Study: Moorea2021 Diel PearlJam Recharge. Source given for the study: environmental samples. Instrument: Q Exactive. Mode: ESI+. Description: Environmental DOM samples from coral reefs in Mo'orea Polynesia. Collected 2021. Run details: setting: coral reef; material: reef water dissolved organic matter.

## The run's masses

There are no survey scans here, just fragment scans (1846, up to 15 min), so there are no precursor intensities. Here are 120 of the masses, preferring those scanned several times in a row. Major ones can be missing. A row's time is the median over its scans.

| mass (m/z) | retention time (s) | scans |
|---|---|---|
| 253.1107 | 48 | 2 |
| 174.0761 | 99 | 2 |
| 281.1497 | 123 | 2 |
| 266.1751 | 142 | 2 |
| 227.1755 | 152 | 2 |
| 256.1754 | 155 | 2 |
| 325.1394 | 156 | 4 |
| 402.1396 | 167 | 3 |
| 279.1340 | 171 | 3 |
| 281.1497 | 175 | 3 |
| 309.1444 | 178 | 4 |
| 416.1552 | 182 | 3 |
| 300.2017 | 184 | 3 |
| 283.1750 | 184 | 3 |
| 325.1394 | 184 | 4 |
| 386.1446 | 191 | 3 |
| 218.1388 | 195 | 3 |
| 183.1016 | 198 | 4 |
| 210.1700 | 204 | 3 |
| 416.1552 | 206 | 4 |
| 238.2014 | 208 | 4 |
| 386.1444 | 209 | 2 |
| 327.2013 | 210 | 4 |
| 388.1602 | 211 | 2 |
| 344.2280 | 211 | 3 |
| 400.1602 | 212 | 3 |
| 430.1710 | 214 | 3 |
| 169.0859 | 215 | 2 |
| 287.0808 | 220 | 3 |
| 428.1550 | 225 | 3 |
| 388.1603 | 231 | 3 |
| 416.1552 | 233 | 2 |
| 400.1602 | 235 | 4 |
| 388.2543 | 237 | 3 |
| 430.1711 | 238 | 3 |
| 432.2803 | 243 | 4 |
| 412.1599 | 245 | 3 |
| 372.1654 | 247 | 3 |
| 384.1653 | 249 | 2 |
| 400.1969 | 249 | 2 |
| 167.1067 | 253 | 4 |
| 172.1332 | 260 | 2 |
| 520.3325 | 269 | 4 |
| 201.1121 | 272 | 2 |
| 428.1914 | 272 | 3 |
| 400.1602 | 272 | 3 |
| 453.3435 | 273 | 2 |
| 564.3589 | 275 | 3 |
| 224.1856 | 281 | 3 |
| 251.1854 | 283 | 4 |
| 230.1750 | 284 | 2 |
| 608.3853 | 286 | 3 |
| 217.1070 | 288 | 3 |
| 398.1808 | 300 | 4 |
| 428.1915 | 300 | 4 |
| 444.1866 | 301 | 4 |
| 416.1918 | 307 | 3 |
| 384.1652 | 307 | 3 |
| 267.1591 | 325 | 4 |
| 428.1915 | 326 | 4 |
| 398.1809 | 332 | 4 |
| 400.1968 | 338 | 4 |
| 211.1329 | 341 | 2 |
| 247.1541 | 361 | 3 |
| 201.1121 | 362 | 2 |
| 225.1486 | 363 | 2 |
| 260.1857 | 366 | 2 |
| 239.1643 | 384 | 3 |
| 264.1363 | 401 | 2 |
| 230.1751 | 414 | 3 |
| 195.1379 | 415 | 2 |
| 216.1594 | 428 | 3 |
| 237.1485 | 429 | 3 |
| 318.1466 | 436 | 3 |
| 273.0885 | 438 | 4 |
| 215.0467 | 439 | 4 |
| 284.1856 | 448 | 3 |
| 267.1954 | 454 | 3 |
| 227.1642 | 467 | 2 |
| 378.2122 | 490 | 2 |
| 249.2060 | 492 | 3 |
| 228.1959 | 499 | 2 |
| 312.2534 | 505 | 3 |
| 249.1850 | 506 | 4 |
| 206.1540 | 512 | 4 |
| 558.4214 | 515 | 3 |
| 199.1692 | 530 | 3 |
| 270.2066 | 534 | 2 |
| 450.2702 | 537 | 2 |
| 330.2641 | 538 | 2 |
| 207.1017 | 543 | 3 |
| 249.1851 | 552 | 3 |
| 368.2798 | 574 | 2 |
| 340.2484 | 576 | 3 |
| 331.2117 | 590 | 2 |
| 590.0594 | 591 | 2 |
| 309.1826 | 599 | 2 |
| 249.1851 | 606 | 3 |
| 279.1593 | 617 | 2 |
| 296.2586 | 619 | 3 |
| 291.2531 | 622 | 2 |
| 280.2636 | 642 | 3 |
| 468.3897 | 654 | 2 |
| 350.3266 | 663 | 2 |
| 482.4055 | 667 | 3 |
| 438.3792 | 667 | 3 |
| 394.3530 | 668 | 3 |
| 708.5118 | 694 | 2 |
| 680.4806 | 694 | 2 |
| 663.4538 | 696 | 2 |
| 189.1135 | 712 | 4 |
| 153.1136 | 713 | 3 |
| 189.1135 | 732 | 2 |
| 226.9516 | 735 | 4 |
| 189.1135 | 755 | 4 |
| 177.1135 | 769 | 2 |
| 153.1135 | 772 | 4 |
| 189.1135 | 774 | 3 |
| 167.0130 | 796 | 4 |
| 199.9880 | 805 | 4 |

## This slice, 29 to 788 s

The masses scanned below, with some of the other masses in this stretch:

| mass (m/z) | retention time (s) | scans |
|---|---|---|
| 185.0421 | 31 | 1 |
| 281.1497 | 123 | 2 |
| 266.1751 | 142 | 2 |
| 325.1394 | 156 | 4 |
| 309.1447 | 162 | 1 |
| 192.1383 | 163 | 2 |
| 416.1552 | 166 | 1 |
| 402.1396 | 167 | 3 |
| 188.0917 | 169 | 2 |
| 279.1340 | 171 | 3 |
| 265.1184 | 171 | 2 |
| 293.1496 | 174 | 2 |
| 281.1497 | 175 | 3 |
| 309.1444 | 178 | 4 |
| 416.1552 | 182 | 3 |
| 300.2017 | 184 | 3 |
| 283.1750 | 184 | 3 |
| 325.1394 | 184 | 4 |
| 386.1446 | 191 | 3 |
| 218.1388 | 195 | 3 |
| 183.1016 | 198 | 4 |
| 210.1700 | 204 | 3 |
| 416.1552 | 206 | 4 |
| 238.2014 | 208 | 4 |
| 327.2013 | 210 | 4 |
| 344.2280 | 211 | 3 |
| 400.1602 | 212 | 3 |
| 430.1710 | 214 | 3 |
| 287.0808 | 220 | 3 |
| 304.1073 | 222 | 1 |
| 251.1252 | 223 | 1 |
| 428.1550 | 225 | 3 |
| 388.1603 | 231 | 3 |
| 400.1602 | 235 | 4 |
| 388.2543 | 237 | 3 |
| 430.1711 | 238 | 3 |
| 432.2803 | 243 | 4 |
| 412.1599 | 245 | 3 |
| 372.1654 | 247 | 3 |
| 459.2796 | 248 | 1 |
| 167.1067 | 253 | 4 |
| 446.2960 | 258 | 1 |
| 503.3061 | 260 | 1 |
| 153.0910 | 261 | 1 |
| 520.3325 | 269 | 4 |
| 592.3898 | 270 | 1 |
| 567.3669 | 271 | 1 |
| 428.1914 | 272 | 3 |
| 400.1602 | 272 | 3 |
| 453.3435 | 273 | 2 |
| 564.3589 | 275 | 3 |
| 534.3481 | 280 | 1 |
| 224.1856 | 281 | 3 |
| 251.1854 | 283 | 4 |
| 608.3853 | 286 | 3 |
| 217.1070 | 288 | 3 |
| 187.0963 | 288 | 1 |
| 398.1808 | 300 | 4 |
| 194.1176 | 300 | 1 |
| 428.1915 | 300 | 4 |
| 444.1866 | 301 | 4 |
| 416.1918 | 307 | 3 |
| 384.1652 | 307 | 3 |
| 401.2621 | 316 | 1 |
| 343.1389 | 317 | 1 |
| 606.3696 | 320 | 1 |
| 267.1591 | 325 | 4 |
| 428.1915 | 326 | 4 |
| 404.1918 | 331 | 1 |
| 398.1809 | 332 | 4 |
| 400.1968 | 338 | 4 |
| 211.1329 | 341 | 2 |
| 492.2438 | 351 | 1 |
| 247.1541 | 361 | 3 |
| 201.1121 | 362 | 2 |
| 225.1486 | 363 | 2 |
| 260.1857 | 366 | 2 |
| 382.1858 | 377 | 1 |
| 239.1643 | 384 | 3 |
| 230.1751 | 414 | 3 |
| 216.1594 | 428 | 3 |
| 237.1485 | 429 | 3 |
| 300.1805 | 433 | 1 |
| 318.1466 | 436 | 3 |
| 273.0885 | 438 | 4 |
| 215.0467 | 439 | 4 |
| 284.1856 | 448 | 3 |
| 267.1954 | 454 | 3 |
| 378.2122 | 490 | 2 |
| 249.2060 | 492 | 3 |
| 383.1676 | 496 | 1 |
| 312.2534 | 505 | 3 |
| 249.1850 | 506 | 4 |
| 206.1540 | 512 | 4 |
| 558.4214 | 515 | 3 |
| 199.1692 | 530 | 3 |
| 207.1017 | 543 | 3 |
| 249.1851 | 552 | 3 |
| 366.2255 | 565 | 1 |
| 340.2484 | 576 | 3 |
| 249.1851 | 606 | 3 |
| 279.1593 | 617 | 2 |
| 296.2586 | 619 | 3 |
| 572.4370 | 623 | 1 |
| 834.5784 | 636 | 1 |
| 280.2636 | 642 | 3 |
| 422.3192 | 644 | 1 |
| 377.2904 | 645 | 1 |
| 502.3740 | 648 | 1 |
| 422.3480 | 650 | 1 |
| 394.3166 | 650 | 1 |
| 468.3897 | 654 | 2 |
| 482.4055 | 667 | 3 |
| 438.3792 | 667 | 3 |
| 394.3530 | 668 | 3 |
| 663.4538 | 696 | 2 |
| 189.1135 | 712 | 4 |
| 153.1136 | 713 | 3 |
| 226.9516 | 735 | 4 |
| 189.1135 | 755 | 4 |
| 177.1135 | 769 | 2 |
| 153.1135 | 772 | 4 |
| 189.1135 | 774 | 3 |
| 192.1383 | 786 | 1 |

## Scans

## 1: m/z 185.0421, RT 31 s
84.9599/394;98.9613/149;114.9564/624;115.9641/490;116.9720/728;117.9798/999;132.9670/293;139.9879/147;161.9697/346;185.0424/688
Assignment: Likely inorganic or metal-containing ion. (p = 0.80)

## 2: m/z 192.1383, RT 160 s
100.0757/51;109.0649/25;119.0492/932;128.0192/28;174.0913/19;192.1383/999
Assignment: The ion is C12H18NO+. (p = 1.00). Likely class: Benzene and substituted derivatives.
Peak formulas, by exact mass:
  100.0757 C5H10NO+ (loss of C7H8)
  119.0492 C8H7O+ (loss of C4H11N)
  192.1383 precursor

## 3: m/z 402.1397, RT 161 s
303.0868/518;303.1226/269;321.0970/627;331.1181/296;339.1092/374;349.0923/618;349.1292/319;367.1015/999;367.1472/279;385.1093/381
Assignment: C17H24NO10+; most likely C17H20O10 as [M+NH4]+. No structure assigned. (p = 0.95).
Peak formulas, by exact mass:
  303.0868 C16H15O6+
  321.0970 C16H17O7+
  349.0923 C17H17O8+ (loss of 2 H2O + NH3)
  367.1015 C17H19O9+ (loss of H2O + NH3)

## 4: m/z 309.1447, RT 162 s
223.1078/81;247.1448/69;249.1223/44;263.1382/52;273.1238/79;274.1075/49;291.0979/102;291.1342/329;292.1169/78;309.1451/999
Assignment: The ion is C15H21N2O5+. (p = 0.99).
Peak formulas, by exact mass:
  223.1078 C11H15N2O3+ (loss of C4H6O2)
  247.1448 C14H19N2O2+ (loss of CH2O3)
  273.1238 C15H17N2O3+ (loss of 2 H2O)
  274.1075 C15H16NO4+ (loss of H2O + NH3)
  291.1342 C15H19N2O4+ (loss of H2O)
  309.1451 precursor

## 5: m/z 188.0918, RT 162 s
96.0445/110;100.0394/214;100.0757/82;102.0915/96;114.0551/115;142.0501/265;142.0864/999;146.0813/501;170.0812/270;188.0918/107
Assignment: C8H14NO4+; most likely C8H13NO4 as [M+H]+. No structure assigned. (p = 0.93).
Peak formulas, by exact mass:
  96.0445 C5H6NO+ (loss of C3H8O3)
  100.0394 C4H6NO2+ (loss of C4H8O2)
  100.0757 C5H10NO+ (loss of C3H4O3)
  102.0915 C5H12NO+ (loss of C3H2O3)
  114.0551 C5H8NO2+ (loss of C3H6O2)
  142.0501 C6H8NO3+ (loss of C2H6O)
  142.0864 C7H12NO2+ (loss of CH2O2)
  146.0813 C6H12NO3+ (loss of C2H2O)
  170.0812 C8H12NO3+ (loss of H2O)
  188.0918 precursor

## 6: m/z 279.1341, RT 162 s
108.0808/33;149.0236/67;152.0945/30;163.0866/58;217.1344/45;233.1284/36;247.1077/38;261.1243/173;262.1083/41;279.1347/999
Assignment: Ion formula probably C14H19N2O4+. (p = 0.81).
Peak formulas, by exact mass:
  108.0808 C7H10N+
  149.0236 C8H5O3+
  152.0945 C8H12N2O+•
  163.0866 C9H11N2O+
  217.1344 C13H17N2O+ (loss of CH2O3)
  233.1284 C13H17N2O2+ (loss of CH2O2)
  247.1077 C13H15N2O3+ (loss of CH4O)
  261.1243 C14H17N2O3+ (loss of H2O)
  262.1083 C14H16NO4+ (loss of NH3)
  279.1347 precursor

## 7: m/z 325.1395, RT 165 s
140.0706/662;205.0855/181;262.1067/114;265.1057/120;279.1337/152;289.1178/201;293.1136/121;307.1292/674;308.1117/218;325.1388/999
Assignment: The ion is C15H21N2O6+. (p = 0.99).
Peak formulas, by exact mass:
  140.0706 C7H10NO2+
  205.0855 C12H13O3+
  262.1067 C14H16NO4+ (loss of CH5NO2)
  279.1337 C14H19N2O4+ (loss of CH2O2)
  289.1178 C15H17N2O4+ (loss of 2 H2O)
  293.1136 C14H17N2O5+ (loss of CH4O)
  307.1292 C15H19N2O5+ (loss of H2O)
  325.1388 precursor

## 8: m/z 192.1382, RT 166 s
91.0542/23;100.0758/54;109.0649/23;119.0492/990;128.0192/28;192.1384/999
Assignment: The ion is C12H18NO+. (p = 1.00). Likely class: Benzene and substituted derivatives.
Peak formulas, by exact mass:
  100.0758 C5H10NO+ (loss of C7H8)
  119.0492 C8H7O+ (loss of C4H11N)
  192.1384 precursor

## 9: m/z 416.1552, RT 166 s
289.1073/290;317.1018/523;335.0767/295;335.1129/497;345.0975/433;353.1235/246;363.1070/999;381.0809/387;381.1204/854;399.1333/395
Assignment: C18H26NO10+; most likely C18H22O10 as [M+NH4]+. No structure assigned. (p = 0.97).
Peak formulas, by exact mass:
  289.1073 C16H17O5+
  317.1018 C17H17O6+
  335.0767 C16H15O8+
  335.1129 C17H19O7+
  345.0975 C18H17O7+
  353.1235 C17H21O8+ (loss of CH5NO2)
  363.1070 C18H19O8+ (loss of 2 H2O + NH3)

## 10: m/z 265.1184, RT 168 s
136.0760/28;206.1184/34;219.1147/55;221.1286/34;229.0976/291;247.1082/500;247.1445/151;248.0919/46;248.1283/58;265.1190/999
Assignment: The ion is C13H17N2O4+. (p = 0.99).
Peak formulas, by exact mass:
  136.0760 C8H10NO+
  206.1184 C12H16NO2+ (loss of CHNO2)
  221.1286 C12H17N2O2+ (loss of CO2)
  229.0976 C13H13N2O2+ (loss of 2 H2O)
  247.1082 C13H15N2O3+ (loss of H2O)
  248.0919 C13H14NO4+ (loss of NH3)
  265.1190 precursor

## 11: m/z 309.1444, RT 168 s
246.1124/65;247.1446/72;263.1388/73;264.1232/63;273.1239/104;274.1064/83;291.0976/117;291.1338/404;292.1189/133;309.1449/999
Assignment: The ion is C15H21N2O5+. (p = 0.99).
Peak formulas, by exact mass:
  246.1124 C14H16NO3+ (loss of CH5NO2)
  247.1446 C14H19N2O2+ (loss of CH2O3)
  263.1388 C14H19N2O3+ (loss of CH2O2)
  264.1232 C14H18NO4+ (loss of CH3NO)
  273.1239 C15H17N2O3+ (loss of 2 H2O)
  291.1338 C15H19N2O4+ (loss of H2O)
  292.1189 C15H18NO5+ (loss of NH3)
  309.1449 precursor

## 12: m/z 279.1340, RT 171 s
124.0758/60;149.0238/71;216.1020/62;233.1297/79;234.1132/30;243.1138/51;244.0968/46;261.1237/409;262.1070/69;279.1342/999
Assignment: The ion is C14H19N2O4+. (p = 0.91).
Peak formulas, by exact mass:
  124.0758 C7H10NO+
  149.0238 C8H5O3+
  216.1020 C13H14NO2+ (loss of CH5NO2)
  234.1132 C13H16NO3+ (loss of CH3NO)
  243.1138 C14H15N2O2+ (loss of 2 H2O)
  244.0968 C14H14NO3+ (loss of H2O + NH3)
  261.1237 C14H17N2O3+ (loss of H2O)
  262.1070 C14H16NO4+ (loss of NH3)
  279.1342 precursor

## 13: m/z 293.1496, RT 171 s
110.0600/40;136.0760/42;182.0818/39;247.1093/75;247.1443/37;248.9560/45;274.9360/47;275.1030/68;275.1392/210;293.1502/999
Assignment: The ion is C15H21N2O4+. (p = 0.99).
Peak formulas, by exact mass:
  110.0600 C6H8NO+
  136.0760 C8H10NO+
  182.0818 C9H12NO3+
  247.1443 C14H19N2O2+ (loss of CH2O2)
  275.1392 C15H19N2O3+ (loss of H2O)
  293.1502 precursor

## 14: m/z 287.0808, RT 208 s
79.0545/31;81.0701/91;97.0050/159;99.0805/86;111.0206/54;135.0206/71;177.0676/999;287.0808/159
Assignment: [M+H]+ of C9H20O6P2, probably CCC1(COP(C)(=O)OC)COP(C)(=O)OC1. (p = 0.78). Likely class: Organooxygen compounds.
Structure candidates for C9H20O6P2 [M+H]+, most likely first:
  CCC1(COP(C)(=O)OC)COP(C)(=O)OC1 78%
  something else 22%
Peak formulas, by exact mass:
  81.0701 C6H9+
  97.0050 CH6O3P+
  99.0805 C6H11O+
  111.0206 C2H8O3P+
  135.0206 C4H8O3P+
  177.0676 C7H14O3P+ (*CC1(CC)COP(C)(=O)OC1)
  287.0808 precursor

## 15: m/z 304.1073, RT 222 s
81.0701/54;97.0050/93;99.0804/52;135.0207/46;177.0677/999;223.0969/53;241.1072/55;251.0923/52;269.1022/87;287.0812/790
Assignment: This mass peaks at the same time as that of scan 14, and the two masses fit one molecule, C9H20O6P2, as [M+H]+ there and [M+NH4]+ here. The ion is then C9H24NO6P2+.
Peak formulas, by exact mass:
  81.0701 C6H9+
  97.0050 CH6O3P+
  99.0804 C6H11O+
  135.0207 C4H8O3P+
  177.0677 C7H14O3P+
  287.0812 C9H21O6P2+ (loss of NH3)

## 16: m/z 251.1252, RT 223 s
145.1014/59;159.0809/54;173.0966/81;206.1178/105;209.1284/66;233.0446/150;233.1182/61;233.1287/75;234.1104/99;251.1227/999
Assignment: Unassigned.

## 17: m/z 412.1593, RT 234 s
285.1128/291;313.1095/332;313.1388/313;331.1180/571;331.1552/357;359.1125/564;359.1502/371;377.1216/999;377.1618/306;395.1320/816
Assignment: Ion formula probably C19H26NO9+. Another ion of the same compound would help confirm this.

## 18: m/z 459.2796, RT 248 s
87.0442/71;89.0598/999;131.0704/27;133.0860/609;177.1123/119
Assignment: C20H42O11, seen as [M+H]+; assigned to decaethylene glycol, OCCOCCOCCOCCOCCOCCOCCOCCOCCOCCO. (p = 0.92).
Structure candidates for C20H42O11 [M+H]+, most likely first:
  decaethylene glycol, OCCOCCOCCOCCOCCOCCOCCOCCOCCOCCO 92%
  something else 8%
Peak formulas, by exact mass:
  87.0442 C4H7O2+
  89.0598 C4H9O2+ (*CCOCCO)
  133.0860 C6H13O3+ (*CCOCCOCCO)
  177.1123 C8H17O4+ (*CCOCCOCCOCCO)

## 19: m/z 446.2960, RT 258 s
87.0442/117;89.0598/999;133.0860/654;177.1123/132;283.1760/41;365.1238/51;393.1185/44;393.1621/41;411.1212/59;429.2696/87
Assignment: C19H44NO10+; most likely C19H40O10 as [M+NH4]+. No structure assigned. (p = 0.99). Likely class: Organooxygen compounds.
Structure candidates for C19H40O10 [M+NH4]+, most likely first:
  nonaethylene glycol monomethyl ether, COCCOCCOCCOCCOCCOCCOCCOCCOCCO 12%
  CC(O)COCCOCCOCCOCCOCCOCCOCCOCCO 3%
  something else 85%
Peak formulas, by exact mass:
  87.0442 C4H7O2+
  89.0598 C4H9O2+
  133.0860 C6H13O3+
  177.1123 C8H17O4+
  283.1760 C12H27O7+
  429.2696 C19H41O10+ (loss of NH3)

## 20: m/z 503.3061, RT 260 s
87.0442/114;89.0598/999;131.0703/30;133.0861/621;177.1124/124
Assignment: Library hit: undecaethylene glycol; C22H46O12; [M+H]+; OCCOCCOCCOCCOCCOCCOCCOCCOCCOCCOCCO.
Peak formulas, by exact mass:
  87.0442 C4H7O2+
  89.0598 C4H9O2+ (*CCOCCO)
  131.0703 C6H11O3+
  133.0861 C6H13O3+ (*CCOCCOCCO)
  177.1124 C8H17O4+ (*CCOCCOCCOCCO)

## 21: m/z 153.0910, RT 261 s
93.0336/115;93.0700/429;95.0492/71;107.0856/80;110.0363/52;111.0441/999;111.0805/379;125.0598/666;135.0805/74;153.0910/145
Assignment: Level 3: related to the [M+H]+ ion of 2-Methyl-5-(prop-1-en-2-yl)cyclohex-3-enone, C=C(C)C1C=CC(C)C(=O)C1, with +O -CH2 (+1.9793 Da). Formula C9H12O2, [M+H]+. The formula is firmer than the structure.
Peak formulas, by exact mass:
  93.0336 C6H5O+ (loss of C3H8O)
  93.0700 C7H9+ (loss of C2H4O2)
  95.0492 C6H7O+ (loss of C3H6O)
  107.0856 C8H11+ (loss of CH2O2)
  111.0441 C6H7O2+ (loss of C3H6)
  111.0805 C7H11O+ (loss of C2H2O)
  125.0598 C7H9O2+ (loss of C2H4)
  135.0805 C9H11O+ (loss of H2O)
  153.0910 precursor

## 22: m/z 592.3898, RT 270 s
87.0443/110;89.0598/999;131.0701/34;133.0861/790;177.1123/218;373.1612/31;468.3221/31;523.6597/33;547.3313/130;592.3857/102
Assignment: C26H58NO13+; most likely C26H54O13 as [M+NH4]+. No structure assigned. (p = 0.76). Likely class: Organooxygen compounds.
Structure candidates for C26H54O13 [M+NH4]+, most likely first:
  CCOCCOCCOCCOCCOCCOCCOCCOCCOCCOCCOCCOCCO 43%
  OCCOCCOCCOCCOCCOCCCCOCCOCCOCCOCCOCCOCCO 5%
  something else 52%
Peak formulas, by exact mass:
  87.0443 C4H7O2+
  89.0598 C4H9O2+
  133.0861 C6H13O3+
  177.1123 C8H17O4+
  547.3313 C24H51O13+ (loss of C2H7N)
  592.3857 precursor

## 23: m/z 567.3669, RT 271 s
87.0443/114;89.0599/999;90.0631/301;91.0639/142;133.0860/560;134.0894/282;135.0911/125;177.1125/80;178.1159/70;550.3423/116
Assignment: By mass alone: 133.0860 C6H13O3+, 89.0599 C4H9O2+, 87.0443 C4H7O2+. Often a marker: 133.0860 (polyethylene glycol unit), 89.0599 (polyethylene glycol unit); isomers are possible.

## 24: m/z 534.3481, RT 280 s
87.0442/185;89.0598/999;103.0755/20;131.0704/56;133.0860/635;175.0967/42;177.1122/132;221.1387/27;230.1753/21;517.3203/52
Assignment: C23H52NO12+; most likely C23H48O12 as [M+NH4]+. No structure assigned. (p = 0.99). Likely class: Organooxygen compounds.
Peak formulas, by exact mass:
  87.0442 C4H7O2+
  89.0598 C4H9O2+
  131.0704 C6H11O3+
  133.0860 C6H13O3+
  175.0967 C8H15O4+
  177.1122 C8H17O4+

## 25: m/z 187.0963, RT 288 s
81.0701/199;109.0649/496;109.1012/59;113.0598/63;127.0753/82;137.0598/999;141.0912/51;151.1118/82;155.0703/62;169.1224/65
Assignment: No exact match. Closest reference: 2,6-Dimethoxy-4-methylphenol, COc1cc(C)cc(OC)c1O ([M+H]+ 169.0859), shifted by +18.0106 (+H2O). Ion formula C9H15O4+. The formula is firmer than the structure.
Peak formulas, by exact mass:
  81.0701 C6H9+
  109.0649 C7H9O+ (loss of C2H6O3)
  113.0598 C6H9O2+ (loss of C3H6O2)
  127.0753 C7H11O2+ (loss of C2H4O2)
  137.0598 C8H9O2+
  155.0703 C8H11O3+ (loss of CH4O)

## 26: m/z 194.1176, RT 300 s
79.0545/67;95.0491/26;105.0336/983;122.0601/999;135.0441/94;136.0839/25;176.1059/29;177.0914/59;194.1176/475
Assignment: C11H16NO2+; most likely C11H15NO2 as [M+H]+. No structure assigned. (p = 0.99). Likely class: Benzene and substituted derivatives.
Structure candidates for C11H15NO2 [M+H]+, most likely first:
  N-(1-hydroxy-2-methylpropan-2-yl)benzamide, CC(C)(CO)NC(=O)c1ccccc1 13%
  (2-amino-2-methylpropyl) benzoate, CC(C)(N)COC(=O)c1ccccc1 9%
  something else 78%
Peak formulas, by exact mass:
  79.0545 C6H7+
  105.0336 C7H5O+ (loss of C4H11NO)
  122.0601 C7H8NO+ (loss of C4H8O)
  135.0441 C8H7O2+ (loss of C3H9N)
  177.0914 C11H13O2+ (loss of NH3)
  194.1176 precursor

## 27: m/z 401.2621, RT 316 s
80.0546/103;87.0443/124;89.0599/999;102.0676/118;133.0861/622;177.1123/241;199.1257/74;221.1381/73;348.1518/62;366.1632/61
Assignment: By mass alone: 133.0861 C6H13O3+, 89.0599 C4H9O2+, 87.0443 C4H7O2+. Often a marker: 133.0861 (polyethylene glycol unit), 89.0599 (polyethylene glycol unit); isomers are possible.

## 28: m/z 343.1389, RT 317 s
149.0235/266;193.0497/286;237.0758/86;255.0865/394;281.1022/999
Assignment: C16H23O8+; most likely C16H22O8 as [M+H]+. No structure assigned. (p = 0.98). Likely class: Benzene and substituted derivatives.
Structure candidates for C16H22O8 [M+H]+, most likely first:
  bis[2-(2-hydroxyethoxy)ethyl] benzene-1,3-dicarboxylate, O=C(OCCOCCO)c1cccc(C(=O)OCCOCCO)c1 11%
  bis[2-(2-hydroxyethoxy)ethyl] benzene-1,4-dicarboxylate, O=C(OCCOCCO)c1ccc(C(=O)OCCOCCO)cc1 10%
  something else 79%
Peak formulas, by exact mass:
  149.0235 C8H5O3+
  193.0497 C10H9O4+
  237.0758 C12H13O5+
  255.0865 C12H15O6+ (loss of C4H8O2)
  281.1022 C14H17O6+ (loss of C2H6O2)

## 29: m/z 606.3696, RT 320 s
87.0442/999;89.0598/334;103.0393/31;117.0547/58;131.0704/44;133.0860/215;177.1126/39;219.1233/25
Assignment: C26H56NO14+; most likely C26H52O14 as [M+NH4]+. No structure assigned. (p = 1.00). Likely class: Carboxylic acids and derivatives.
Structure candidates for C26H52O14 [M+NH4]+, most likely first:
  CC(=O)OCCOCCOCCOCCOCCOCCOCCOCCOCCOCCOCCOCCO (in silico) 23%
  something else 77%
Peak formulas, by exact mass:
  87.0442 C4H7O2+
  89.0598 C4H9O2+
  117.0547 C5H9O3+
  131.0704 C6H11O3+
  133.0860 C6H13O3+

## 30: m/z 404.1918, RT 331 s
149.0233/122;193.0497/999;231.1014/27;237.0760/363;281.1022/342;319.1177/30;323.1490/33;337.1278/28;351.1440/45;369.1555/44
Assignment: C18H30NO9+; most likely C18H26O9 as [M+NH4]+. No structure assigned. (p = 0.98).
Peak formulas, by exact mass:
  149.0233 C8H5O3+
  193.0497 C10H9O4+
  351.1440 C18H23O7+ (loss of 2 H2O + NH3)
  369.1555 C18H25O8+ (loss of H2O + NH3)

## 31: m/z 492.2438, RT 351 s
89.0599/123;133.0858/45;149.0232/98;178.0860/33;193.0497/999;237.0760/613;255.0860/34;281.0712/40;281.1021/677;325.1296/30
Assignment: C22H38NO11+; most likely C22H34O11 as [M+NH4]+. No structure assigned. (p = 0.93). Likely class: Benzene and substituted derivatives.
Peak formulas, by exact mass:
  89.0599 C4H9O2+
  133.0858 C6H13O3+
  149.0232 C8H5O3+
  193.0497 C10H9O4+
  237.0760 C12H13O5+

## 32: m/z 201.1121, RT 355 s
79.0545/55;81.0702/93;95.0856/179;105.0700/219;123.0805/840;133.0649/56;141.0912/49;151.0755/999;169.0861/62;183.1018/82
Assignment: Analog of Cantharidin (CC12C(=O)OC(=O)C1(C)C1CCC2O1); mass difference +4.0313, +H4. Ion C10H17O4+, neutral C10H16O4. The scaffold is a hypothesis.
Peak formulas, by exact mass:
  79.0545 C6H7+
  81.0702 C6H9+
  95.0856 C7H11+
  105.0700 C8H9+
  123.0805 C8H11O+ (loss of C2H6O3)
  133.0649 C9H9O+
  141.0912 C8H13O2+ (loss of C2H4O2)
  151.0755 C9H11O2+
  169.0861 C9H13O3+ (loss of CH4O)
  183.1018 C10H15O3+ (loss of H2O)

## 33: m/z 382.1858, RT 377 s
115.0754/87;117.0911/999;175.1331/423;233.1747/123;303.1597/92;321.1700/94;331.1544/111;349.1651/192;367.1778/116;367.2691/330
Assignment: C19H28NO7+; most likely C19H24O7 as [M+NH4]+. No structure assigned. This scan alone may not settle the call. (p = 0.89).
Peak formulas, by exact mass:
  115.0754 C6H11O2+
  117.0911 C6H13O2+
  175.1331 C9H19O3+
  303.1597 C18H23O4+ (loss of CH5NO3)
  321.1700 C18H25O5+ (loss of CH3NO2)

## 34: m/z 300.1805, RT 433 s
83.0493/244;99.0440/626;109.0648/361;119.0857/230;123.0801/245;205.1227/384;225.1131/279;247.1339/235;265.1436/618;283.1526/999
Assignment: C15H26NO5+; most likely C15H22O5 as [M+NH4]+. No structure assigned. (p = 0.97).
Peak formulas, by exact mass:
  83.0493 C5H7O+
  99.0440 C5H7O2+
  109.0648 C7H9O+
  119.0857 C9H11+
  123.0801 C8H11O+
  205.1227 C13H17O2+
  225.1131 C12H17O4+ (loss of C3H9NO)
  247.1339 C15H19O3+ (loss of 2 H2O + NH3)
  265.1436 C15H21O4+ (loss of H2O + NH3)

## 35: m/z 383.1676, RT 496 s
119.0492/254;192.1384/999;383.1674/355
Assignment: The ion is C17H28NaO8+. Another ion of the same compound would help confirm this. Some main peaks are unassigned, so the spectrum may be mixed.

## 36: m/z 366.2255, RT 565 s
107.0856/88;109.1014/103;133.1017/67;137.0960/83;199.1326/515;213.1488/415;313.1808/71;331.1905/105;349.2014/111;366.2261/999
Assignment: Ion formula probably C18H33NNaO5+. Another ion of the same compound would help confirm this. (p = 0.75).
Peak formulas, by exact mass:
  107.0856 C8H11+
  109.1014 C8H13+
  133.1017 C10H13+
  137.0960 C9H13O+
  199.1326 C11H19O3+
  213.1488 C12H21O3+
  366.2261 precursor

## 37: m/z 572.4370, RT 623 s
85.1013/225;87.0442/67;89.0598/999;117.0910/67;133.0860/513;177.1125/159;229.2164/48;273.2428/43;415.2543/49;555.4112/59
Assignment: [M+NH4]+ of C28H58O10; a weak lead is CCCCCCCCCCOCCOCCOCCOCCOCCOCCOCCOCCOCCO or something close to it. (p = 0.52).
Peak formulas, by exact mass:
  85.1013 C6H13+
  87.0442 C4H7O2+
  89.0598 C4H9O2+
  117.0910 C6H13O2+
  133.0860 C6H13O3+
  177.1125 C8H17O4+
  229.2164 C14H29O2+
  273.2428 C16H33O3+
  415.2543 C18H39O10+
  555.4112 C28H59O10+ (loss of NH3)

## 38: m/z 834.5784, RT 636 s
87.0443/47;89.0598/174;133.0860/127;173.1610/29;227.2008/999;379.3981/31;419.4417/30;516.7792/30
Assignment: C40H84NO16+; most likely C40H80O16 as [M+NH4]+. No structure assigned. (p = 0.87). Likely class: Fatty Acyls.
Structure candidates for C40H80O16 [M+NH4]+, most likely first:
  CCCCCCCCCCCC(=O)OCCOCCOCCOCCOCCOCCOCCOCCOCCOCCOCCOCCOCCOCCO 48%
  something else 52%
Peak formulas, by exact mass:
  87.0443 C4H7O2+
  89.0598 C4H9O2+
  133.0860 C6H13O3+
  227.2008 C14H27O2+

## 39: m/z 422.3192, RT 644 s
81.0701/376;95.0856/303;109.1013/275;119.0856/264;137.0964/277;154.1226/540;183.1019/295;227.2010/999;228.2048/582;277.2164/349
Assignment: By mass alone: 154.1226 C9H16NO+, 137.0964 C9H13O+, 119.0856 C9H11+, 109.1013 C8H13+, 95.0856 C7H11+, 81.0701 C6H9+.

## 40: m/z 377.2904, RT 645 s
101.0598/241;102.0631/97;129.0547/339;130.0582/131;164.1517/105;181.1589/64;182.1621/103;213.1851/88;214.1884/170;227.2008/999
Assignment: [M+H]+ of C20H40O6; a weak lead is 2-[2-[2-(2-hydroxyethoxy)ethoxy]ethoxy]ethyl dodecanoate, CCCCCCCCCCCC(=O)OCCOCCOCCOCCO or something close to it. (p = 0.69).
Peak formulas, by exact mass:
  101.0598 C5H9O2+
  129.0547 C6H9O3+
  181.1589 C12H21O+
  213.1851 C13H25O2+
  227.2008 C14H27O2+

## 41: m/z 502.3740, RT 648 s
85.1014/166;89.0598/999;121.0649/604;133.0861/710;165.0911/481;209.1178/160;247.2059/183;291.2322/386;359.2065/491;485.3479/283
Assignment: C27H52NO7+; most likely C27H48O7 as [M+NH4]+. No structure assigned. (p = 0.99). Likely class: Benzene and substituted derivatives.
Structure candidates for C27H48O7 [M+NH4]+, most likely first:
  CCCCCCC(C)(C)c1ccc(OCCOCCOCCOCCOCCOCCO)cc1 21%
  CCCCCCCCCc1ccc(OCCOCCOCCOCCOCCOCCO)cc1 14%
  something else 65%
Peak formulas, by exact mass:
  85.1014 C6H13+
  121.0649 C8H9O+
  165.0911 C10H13O2+
  209.1178 C12H17O3+
  247.2059 C17H27O+
  359.2065 C18H31O7+
  485.3479 C27H49O7+ (loss of NH3)

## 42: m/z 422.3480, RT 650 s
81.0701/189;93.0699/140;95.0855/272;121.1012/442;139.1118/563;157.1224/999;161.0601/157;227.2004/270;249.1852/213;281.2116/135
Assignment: C22H48NO6+; most likely C22H44O6 as [M+NH4]+. No structure assigned. This scan alone may not settle the call. (p = 0.80).
Structure candidates for C22H44O6 [M+NH4]+, most likely first:
  2-[2-[2-(2-ethoxyethoxy)ethoxy]ethoxy]ethyl dodecanoate, CCCCCCCCCCCC(=O)OCCOCCOCCOCCOCC 44%
  something else 56%
Peak formulas, by exact mass:
  81.0701 C6H9+
  93.0699 C7H9+
  95.0855 C7H11+
  121.1012 C9H13+
  139.1118 C9H15O+
  157.1224 C9H17O2+
  227.2004 C14H27O2+

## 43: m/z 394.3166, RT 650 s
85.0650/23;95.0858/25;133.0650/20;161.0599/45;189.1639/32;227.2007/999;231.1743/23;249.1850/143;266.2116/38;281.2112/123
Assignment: The ion is C20H44NO6+. Some main peaks are unassigned, so the spectrum may be mixed.

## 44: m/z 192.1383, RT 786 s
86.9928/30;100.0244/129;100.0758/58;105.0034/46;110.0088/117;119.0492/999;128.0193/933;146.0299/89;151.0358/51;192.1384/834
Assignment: The ion is C12H18NO+.

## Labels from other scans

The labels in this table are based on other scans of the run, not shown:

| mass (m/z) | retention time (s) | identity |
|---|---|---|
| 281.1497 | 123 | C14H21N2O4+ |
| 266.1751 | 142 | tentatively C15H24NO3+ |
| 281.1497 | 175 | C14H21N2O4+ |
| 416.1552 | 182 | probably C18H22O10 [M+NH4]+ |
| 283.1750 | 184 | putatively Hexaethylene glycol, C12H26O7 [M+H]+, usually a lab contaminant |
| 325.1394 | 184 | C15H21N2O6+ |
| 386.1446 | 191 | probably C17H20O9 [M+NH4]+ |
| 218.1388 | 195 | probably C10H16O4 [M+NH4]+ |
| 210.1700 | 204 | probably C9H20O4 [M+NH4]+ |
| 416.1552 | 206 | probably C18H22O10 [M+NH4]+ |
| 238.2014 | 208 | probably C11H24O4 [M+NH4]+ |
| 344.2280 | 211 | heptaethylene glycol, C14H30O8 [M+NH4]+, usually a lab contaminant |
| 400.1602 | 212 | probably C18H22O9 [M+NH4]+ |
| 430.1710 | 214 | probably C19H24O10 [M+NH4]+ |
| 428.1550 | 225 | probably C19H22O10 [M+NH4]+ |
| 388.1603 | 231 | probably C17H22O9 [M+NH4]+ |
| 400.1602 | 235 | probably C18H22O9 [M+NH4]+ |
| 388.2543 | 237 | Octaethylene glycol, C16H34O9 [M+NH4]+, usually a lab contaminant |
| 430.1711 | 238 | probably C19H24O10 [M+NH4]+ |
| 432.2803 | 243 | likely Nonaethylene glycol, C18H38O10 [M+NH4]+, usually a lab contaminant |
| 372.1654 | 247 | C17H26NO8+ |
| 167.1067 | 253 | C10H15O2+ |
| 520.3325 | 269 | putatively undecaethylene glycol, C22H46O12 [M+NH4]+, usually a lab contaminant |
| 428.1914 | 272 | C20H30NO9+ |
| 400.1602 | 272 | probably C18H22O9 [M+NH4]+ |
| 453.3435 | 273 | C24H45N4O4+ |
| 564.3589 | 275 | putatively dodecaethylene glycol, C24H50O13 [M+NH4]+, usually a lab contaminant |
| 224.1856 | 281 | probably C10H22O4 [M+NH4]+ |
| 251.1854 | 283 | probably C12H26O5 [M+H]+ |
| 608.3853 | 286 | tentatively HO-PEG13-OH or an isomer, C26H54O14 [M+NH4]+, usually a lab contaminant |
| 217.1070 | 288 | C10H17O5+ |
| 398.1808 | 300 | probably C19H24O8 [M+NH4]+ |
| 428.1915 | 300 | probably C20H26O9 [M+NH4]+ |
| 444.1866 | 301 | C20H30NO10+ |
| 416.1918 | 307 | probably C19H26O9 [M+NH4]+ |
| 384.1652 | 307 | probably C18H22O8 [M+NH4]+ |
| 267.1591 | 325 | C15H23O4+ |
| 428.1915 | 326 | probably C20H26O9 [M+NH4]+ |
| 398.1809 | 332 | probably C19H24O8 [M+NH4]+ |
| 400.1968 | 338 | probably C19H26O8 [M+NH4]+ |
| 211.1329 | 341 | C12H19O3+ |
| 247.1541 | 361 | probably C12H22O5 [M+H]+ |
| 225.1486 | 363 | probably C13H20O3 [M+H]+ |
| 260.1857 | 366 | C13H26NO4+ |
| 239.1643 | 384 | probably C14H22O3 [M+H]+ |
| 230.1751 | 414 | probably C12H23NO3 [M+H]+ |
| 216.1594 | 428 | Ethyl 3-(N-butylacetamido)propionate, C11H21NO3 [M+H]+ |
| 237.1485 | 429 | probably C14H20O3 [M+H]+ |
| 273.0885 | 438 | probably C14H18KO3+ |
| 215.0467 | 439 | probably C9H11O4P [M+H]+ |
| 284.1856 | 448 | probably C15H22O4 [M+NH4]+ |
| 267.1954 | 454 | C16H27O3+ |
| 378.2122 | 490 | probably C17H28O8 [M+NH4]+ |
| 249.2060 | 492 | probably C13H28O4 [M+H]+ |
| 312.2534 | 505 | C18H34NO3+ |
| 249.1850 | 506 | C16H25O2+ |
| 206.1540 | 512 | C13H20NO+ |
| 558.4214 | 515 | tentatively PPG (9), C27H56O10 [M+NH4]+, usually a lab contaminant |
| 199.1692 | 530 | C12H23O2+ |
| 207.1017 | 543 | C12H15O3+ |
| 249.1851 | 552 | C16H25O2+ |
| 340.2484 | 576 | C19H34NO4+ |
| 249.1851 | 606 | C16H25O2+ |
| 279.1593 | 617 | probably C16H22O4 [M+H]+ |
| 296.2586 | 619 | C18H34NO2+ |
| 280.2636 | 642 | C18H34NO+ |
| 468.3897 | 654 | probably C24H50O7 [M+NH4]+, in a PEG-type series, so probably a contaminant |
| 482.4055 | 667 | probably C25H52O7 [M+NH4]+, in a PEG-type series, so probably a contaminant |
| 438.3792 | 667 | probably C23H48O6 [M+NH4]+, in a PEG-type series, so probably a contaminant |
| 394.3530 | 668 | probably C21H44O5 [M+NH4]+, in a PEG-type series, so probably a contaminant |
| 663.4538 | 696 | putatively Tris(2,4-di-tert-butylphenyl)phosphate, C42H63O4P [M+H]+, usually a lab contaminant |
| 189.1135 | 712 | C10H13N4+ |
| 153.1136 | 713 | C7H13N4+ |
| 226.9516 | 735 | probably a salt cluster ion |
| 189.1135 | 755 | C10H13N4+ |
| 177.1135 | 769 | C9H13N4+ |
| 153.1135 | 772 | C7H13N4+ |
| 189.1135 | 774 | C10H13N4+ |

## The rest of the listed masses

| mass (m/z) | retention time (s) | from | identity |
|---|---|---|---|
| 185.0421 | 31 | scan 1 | probably an inorganic or metal-containing ion |
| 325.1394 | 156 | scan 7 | C15H21N2O6+ |
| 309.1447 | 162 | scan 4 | C15H21N2O5+ |
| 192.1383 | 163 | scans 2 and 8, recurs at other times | C12H18NO+ (perhaps background, or a peak's tail) |
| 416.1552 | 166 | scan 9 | probably C18H22O10 [M+NH4]+ |
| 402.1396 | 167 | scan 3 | probably C17H20O10 [M+NH4]+ |
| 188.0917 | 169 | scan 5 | probably C8H13NO4 [M+H]+ |
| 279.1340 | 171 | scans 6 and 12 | tentatively C14H19N2O4+ |
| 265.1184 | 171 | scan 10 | C13H17N2O4+ |
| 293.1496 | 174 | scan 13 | C15H21N2O4+ |
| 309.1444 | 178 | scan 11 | C15H21N2O5+ |
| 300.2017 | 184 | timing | probably [M+NH4]+ of the molecule that gives 283.1750 (putatively Hexaethylene glycol), usually a lab contaminant |
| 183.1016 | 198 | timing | probably [M+H-H2O]+ of the molecule that gives 218.1388 (C10H16O4) |
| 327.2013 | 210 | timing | probably [M+H]+ of the molecule that gives 344.2280 (heptaethylene glycol), usually a lab contaminant |
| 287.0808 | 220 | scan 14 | likely CCC1(COP(C)(=O)OC)COP(C)(=O)OC1, C9H20O6P2 [M+H]+, usually a lab contaminant |
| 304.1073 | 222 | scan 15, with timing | probably [M+NH4]+ of the molecule that gives 287.0808 (likely CCC1(COP(C)(=O)OC)COP(C)(=O)OC1), usually a lab contaminant |
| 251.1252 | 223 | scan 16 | unassigned |
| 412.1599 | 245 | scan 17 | tentatively C19H26NO9+ |
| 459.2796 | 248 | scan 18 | decaethylene glycol, C20H42O11 [M+H]+, usually a lab contaminant |
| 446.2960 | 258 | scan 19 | probably C19H40O10 [M+NH4]+ |
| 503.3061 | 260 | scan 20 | putatively undecaethylene glycol, C22H46O12 [M+H]+, usually a lab contaminant |
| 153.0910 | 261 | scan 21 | probably C9H12O2 [M+H]+ |
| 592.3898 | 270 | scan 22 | probably C26H54O13 [M+NH4]+, in a PEG-type series, so probably a contaminant |
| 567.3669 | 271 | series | probably a PEG-type polymer or detergent, one of a series with steps of C2H4O |
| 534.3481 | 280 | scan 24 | probably C23H48O12 [M+NH4]+ |
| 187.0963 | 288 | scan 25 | C9H15O4+ |
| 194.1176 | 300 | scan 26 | probably C11H15NO2 [M+H]+ |
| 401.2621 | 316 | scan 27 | unassigned |
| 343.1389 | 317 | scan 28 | probably C16H22O8 [M+H]+ |
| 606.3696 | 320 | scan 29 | probably C26H52O14 [M+NH4]+, in a PEG-type series, so probably a contaminant |
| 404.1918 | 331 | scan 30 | probably C18H26O9 [M+NH4]+ |
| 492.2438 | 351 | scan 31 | probably C22H34O11 [M+NH4]+ |
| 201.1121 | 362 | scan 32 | C10H17O4+ |
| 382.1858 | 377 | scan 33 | probably C19H24O7 [M+NH4]+ |
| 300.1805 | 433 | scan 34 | probably C15H22O5 [M+NH4]+ |
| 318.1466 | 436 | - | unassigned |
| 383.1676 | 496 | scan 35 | probably C17H28NaO8+ (the spectrum may be mixed) |
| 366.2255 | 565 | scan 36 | tentatively C18H33NNaO5+ |
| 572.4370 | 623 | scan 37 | tentatively CCCCCCCCCCOCCOCCOCCOCCOCCOCCOCCOCCOCCO or an isomer, C28H58O10 [M+NH4]+, usually a lab contaminant |
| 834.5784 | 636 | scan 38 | probably C40H80O16 [M+NH4]+ |
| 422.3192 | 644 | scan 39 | unassigned |
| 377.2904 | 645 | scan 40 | tentatively 2-[2-[2-(2-hydroxyethoxy)ethoxy]ethoxy]ethyl dodecanoate or an isomer, C20H40O6 [M+H]+, usually a lab contaminant |
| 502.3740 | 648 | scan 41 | probably C27H48O7 [M+NH4]+, in a PEG-type series, so probably a contaminant |
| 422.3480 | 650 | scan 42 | probably C22H44O6 [M+NH4]+ |
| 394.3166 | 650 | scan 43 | probably C20H44NO6+ (the spectrum may be mixed) |
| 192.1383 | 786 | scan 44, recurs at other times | probably C12H18NO+ (perhaps background, or a peak's tail) |

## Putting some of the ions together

- At 184 s, 2 masses probably come from one molecule, putatively Hexaethylene glycol (C12H26O7), usually a lab contaminant: 283.1750 [M+H]+ and 300.2017 [M+NH4]+.
- At 195 s, 2 masses probably come from one molecule, C10H16O4: 218.1388 [M+NH4]+ and 183.1016 [M+H-H2O]+.
- At 211 s, 2 masses probably come from one molecule, heptaethylene glycol (C14H30O8), usually a lab contaminant: 344.2280 [M+NH4]+ and 327.2013 [M+H]+.
- At 220 s, 2 masses probably come from one molecule, likely CCC1(COP(C)(=O)OC)COP(C)(=O)OC1 (C9H20O6P2), usually a lab contaminant: 287.0808 [M+H]+ and 304.1073 [M+NH4]+.